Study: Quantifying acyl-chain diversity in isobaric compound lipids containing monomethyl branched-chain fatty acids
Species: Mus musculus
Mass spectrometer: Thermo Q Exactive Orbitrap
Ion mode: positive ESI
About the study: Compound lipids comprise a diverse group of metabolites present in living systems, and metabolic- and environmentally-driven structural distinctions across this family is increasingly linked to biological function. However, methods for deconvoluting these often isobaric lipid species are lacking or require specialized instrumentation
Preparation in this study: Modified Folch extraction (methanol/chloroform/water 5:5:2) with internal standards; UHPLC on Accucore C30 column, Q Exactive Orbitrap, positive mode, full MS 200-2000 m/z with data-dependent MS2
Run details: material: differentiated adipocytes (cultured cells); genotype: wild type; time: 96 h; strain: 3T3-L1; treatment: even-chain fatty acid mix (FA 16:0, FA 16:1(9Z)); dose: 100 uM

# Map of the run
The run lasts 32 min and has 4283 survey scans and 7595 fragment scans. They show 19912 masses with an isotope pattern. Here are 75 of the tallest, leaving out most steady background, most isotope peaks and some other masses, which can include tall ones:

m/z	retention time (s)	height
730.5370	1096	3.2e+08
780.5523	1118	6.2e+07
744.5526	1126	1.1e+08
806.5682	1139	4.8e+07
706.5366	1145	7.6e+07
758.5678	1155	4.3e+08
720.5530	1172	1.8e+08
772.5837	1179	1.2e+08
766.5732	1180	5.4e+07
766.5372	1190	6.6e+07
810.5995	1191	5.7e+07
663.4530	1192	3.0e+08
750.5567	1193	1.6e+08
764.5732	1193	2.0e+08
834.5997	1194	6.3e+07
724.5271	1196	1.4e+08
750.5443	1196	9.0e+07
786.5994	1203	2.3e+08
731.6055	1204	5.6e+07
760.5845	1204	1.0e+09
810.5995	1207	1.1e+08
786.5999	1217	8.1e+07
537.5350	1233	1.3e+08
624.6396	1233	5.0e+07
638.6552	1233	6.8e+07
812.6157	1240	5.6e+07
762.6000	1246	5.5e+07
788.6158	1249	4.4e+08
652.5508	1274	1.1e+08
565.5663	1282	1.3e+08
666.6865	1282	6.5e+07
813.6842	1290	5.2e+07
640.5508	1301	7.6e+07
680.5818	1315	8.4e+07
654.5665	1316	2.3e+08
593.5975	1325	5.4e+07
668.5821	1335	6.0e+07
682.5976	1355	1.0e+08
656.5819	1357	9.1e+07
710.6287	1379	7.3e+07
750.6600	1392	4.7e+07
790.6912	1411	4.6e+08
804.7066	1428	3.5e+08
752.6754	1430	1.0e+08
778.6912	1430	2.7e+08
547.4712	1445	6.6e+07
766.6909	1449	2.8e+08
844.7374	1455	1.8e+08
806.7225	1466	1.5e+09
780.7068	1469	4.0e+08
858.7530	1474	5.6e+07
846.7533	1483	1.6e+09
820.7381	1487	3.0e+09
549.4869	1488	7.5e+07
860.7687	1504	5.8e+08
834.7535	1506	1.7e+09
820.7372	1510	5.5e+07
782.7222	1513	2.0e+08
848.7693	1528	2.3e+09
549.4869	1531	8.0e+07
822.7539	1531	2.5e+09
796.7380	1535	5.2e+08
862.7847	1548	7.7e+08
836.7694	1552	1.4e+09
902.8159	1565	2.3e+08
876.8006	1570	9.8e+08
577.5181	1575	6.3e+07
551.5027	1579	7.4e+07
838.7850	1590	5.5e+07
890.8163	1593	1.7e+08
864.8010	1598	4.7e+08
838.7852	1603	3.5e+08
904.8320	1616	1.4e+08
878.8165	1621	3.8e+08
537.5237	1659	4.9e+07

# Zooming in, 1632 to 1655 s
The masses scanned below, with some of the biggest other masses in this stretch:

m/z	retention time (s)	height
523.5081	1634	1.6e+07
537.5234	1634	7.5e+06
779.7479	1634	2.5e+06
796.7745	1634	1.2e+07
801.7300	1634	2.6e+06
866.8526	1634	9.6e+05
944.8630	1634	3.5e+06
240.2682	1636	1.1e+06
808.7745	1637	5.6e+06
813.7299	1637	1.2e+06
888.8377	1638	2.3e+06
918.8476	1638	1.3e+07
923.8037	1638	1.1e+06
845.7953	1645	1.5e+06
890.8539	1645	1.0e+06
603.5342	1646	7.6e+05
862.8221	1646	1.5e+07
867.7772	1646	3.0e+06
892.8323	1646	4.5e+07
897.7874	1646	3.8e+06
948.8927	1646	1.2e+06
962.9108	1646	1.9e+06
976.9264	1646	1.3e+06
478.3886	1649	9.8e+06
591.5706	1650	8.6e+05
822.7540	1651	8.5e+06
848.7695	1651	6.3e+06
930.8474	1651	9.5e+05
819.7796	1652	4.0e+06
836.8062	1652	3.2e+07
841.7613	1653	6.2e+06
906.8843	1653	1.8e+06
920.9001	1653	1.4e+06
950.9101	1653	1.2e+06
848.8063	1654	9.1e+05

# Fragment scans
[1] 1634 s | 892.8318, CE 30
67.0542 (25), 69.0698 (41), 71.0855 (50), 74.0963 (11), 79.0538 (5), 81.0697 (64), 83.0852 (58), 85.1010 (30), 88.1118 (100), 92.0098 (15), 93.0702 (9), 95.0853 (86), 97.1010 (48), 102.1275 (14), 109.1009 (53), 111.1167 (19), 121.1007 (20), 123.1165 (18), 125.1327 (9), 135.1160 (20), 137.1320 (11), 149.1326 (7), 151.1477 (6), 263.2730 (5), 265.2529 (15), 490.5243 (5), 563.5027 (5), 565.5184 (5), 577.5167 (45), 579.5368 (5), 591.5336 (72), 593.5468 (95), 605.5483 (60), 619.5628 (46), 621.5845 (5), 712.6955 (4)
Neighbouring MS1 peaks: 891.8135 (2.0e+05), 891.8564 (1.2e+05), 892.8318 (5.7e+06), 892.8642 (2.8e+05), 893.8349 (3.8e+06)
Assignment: Composition C56H110NO6+; not identified further.

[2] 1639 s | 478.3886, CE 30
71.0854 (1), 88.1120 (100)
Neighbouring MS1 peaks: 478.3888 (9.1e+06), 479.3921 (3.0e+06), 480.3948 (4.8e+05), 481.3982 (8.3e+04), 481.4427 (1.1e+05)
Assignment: Best ion formula, uncertain: C29H52NO4+.

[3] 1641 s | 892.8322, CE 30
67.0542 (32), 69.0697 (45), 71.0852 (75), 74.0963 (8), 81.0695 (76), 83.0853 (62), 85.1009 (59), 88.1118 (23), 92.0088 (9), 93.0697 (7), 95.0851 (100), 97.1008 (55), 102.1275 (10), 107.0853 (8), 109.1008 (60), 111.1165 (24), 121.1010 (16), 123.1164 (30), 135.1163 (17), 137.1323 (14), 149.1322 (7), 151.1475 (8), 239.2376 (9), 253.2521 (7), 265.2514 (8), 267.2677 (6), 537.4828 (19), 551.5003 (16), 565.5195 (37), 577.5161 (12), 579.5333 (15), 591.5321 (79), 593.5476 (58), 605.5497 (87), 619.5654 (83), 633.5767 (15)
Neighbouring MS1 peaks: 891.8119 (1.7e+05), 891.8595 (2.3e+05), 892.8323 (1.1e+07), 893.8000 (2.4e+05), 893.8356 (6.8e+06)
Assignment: Composition C56H110NO6+; not identified further. Likely class: Glycerolipids.

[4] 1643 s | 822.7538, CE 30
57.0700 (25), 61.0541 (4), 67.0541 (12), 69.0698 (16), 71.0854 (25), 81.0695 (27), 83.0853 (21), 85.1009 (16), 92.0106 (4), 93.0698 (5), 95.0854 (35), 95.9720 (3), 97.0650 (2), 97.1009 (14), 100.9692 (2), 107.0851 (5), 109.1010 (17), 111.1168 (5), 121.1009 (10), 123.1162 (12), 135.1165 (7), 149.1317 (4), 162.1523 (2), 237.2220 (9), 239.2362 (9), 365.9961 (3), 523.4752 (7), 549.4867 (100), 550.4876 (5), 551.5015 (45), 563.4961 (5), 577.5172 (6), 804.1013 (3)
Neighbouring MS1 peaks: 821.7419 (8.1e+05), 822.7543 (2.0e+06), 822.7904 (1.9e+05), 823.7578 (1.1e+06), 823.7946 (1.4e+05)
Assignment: triacylglycerol; TG 48:1; C51H96O6; [M+NH4]+.

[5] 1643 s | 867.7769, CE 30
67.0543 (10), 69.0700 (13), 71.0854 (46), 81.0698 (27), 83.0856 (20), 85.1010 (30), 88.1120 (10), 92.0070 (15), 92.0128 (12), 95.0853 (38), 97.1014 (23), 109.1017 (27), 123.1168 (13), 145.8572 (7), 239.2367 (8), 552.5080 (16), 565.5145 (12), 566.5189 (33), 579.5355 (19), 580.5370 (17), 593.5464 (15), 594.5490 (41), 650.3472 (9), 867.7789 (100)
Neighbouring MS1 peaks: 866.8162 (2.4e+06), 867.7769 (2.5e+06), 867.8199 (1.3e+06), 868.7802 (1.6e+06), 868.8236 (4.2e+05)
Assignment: Best ion formula, uncertain: C55H104NaO5+.

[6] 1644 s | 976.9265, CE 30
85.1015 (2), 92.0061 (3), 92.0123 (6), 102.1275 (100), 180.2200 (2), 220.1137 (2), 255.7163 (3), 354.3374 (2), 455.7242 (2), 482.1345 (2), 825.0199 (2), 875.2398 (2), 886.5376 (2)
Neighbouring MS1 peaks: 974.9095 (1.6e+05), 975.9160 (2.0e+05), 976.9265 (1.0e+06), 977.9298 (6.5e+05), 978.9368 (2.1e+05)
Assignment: Best ion formula, uncertain: C62H122NO6+.

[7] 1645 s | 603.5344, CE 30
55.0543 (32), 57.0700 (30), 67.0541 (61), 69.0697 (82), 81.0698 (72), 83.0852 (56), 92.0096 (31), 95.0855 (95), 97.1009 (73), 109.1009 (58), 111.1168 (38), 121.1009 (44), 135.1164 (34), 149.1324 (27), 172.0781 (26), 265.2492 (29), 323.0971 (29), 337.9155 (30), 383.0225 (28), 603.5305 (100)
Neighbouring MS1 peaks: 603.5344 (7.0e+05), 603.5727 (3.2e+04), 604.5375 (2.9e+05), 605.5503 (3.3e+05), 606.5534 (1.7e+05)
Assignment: Composition C39H71O4+; not identified further.

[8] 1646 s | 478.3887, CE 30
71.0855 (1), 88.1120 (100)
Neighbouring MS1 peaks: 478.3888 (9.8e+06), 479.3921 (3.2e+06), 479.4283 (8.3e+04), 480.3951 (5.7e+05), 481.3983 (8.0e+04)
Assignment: Best ion formula, uncertain: C29H52NO4+.

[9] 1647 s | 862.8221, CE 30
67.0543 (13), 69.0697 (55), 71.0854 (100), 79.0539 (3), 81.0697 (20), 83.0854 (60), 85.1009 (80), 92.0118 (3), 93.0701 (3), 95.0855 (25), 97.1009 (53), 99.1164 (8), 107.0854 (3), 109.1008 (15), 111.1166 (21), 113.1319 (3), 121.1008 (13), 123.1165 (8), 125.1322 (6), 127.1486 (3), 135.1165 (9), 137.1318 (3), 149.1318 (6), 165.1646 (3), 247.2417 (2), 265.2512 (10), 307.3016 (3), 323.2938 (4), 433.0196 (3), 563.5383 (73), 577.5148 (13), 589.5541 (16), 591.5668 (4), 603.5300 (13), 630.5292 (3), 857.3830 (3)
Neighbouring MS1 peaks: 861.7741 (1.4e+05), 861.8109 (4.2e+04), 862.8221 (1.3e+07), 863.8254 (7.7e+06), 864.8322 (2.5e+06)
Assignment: Elutes with scan 5, and together they fit one molecule, C55H104O5, as [M+Na]+ there and [M+NH4]+ here. So this ion is probably C55H108NO5+.

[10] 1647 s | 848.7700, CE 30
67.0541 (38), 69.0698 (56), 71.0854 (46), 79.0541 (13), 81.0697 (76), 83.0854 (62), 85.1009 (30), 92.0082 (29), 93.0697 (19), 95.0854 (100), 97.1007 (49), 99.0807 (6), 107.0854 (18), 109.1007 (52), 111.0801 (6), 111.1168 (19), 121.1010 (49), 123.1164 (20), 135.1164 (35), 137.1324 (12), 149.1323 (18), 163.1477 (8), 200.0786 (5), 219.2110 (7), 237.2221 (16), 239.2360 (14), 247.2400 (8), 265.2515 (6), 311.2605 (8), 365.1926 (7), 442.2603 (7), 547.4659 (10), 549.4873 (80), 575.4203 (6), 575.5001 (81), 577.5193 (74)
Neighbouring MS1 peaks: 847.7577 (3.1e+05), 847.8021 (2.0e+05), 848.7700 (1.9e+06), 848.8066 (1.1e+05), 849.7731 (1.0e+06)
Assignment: Lipid: TG 50:2 (C53H98O6, [M+NH4]+). Sum composition; the individual chains are not resolved.

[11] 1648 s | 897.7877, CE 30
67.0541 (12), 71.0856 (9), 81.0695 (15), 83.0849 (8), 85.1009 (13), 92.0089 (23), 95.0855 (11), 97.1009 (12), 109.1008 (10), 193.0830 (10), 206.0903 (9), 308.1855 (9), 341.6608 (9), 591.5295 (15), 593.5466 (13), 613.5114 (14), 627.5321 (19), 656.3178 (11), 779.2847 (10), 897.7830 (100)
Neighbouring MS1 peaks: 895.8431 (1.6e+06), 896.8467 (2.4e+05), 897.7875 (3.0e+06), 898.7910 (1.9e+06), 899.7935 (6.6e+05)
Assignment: Composition C56H106NaO6+; not identified further. This scan alone may not settle the call.

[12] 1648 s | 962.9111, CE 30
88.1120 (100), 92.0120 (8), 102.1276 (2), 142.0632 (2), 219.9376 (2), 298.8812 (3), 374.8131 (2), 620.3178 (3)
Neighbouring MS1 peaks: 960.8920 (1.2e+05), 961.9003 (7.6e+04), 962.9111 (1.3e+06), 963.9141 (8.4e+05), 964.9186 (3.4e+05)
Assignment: Composition C61H120NO6+; not identified further. This scan alone may not settle the call.

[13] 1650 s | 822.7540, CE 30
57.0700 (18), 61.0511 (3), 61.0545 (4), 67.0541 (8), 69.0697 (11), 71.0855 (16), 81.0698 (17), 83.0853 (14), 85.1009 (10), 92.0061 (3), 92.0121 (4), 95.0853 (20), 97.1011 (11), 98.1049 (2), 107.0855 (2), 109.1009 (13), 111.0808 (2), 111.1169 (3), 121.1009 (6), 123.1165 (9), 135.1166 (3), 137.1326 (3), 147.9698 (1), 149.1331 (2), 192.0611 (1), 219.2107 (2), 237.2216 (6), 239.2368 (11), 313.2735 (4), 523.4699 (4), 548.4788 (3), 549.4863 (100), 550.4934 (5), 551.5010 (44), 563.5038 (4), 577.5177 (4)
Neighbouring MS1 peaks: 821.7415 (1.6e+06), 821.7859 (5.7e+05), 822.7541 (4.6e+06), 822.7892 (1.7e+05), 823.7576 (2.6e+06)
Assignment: Level 3: TG 48:1 | C51H96O6 | [M+NH4]+.

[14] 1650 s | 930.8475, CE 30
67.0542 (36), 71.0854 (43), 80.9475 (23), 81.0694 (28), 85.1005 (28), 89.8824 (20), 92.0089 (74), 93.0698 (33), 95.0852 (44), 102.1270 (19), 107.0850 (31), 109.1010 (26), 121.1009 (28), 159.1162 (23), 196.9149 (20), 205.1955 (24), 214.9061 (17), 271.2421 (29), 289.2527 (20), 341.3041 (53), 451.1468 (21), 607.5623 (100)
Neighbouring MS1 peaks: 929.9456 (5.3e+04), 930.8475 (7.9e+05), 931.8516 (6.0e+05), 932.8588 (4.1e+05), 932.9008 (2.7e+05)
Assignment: C59H112NO6+; most likely C59H108O6 as [M+NH4]+. No structure assigned.

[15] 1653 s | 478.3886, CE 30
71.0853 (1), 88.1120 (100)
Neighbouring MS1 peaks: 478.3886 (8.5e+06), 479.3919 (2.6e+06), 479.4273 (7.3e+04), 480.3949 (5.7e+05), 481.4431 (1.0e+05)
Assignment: Best ion formula, uncertain: C29H52NO4+.

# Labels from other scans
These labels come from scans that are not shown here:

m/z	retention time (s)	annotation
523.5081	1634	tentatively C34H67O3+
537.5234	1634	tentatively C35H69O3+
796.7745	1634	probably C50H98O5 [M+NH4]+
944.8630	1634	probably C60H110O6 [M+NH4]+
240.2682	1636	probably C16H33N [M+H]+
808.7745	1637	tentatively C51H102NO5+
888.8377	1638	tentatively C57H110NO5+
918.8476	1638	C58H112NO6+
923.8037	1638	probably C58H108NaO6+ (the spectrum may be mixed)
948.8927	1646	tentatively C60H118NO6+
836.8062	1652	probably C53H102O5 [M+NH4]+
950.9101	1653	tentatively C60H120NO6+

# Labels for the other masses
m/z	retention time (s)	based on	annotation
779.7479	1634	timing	probably [M+H]+ of the molecule that gives 796.7745 (C50H98O5)
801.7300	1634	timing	probably [M+Na]+ of the molecule that gives 796.7745 (C50H98O5)
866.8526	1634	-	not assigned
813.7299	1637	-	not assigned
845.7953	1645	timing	probably [M+H]+ of the molecule that gives 862.8221 (tentatively C55H104O5)
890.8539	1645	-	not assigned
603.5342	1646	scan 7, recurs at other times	C39H71O4+ (perhaps background, or a peak's tail)
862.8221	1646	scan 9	tentatively C55H108NO5+, which with 845.7953 and 867.7772 fits [M+NH4]+ of C55H104O5
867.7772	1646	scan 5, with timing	probably [M+Na]+ of the molecule that gives 862.8221 (tentatively C55H104O5)
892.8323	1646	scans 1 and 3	C56H110NO6+
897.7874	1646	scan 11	probably C56H106NaO6+
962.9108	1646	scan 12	probably C61H120NO6+
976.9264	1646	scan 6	tentatively C62H122NO6+
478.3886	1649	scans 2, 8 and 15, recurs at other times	tentatively C29H52NO4+ (perhaps background, or a peak's tail)
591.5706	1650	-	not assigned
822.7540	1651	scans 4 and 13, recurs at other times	TG 48:1, C51H96O6 [M+NH4]+ (perhaps background, or a peak's tail)
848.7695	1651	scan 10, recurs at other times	TG 50:2, C53H98O6 [M+NH4]+ (perhaps background, or a peak's tail)
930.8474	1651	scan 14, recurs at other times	probably C59H108O6 [M+NH4]+ (perhaps background, or a peak's tail)
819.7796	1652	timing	probably [M+H]+ of the molecule that gives 836.8062 (C53H102O5)
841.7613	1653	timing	probably [M+Na]+ of the molecule that gives 836.8062 (C53H102O5)
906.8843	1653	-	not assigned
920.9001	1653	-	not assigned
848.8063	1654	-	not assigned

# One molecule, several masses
- At 1634 s, 3 masses probably come from one molecule, C50H98O5: 796.7745 [M+NH4]+, 779.7479 [M+H]+ and 801.7300 [M+Na]+.
- At 1646 s, 3 masses probably come from one molecule, C55H104O5: 862.8221 [M+NH4]+, 845.7953 [M+H]+ and 867.7772 [M+Na]+.
- At 1652 s, 3 masses probably come from one molecule, C53H102O5: 836.8062 [M+NH4]+, 819.7796 [M+H]+ and 841.7613 [M+Na]+.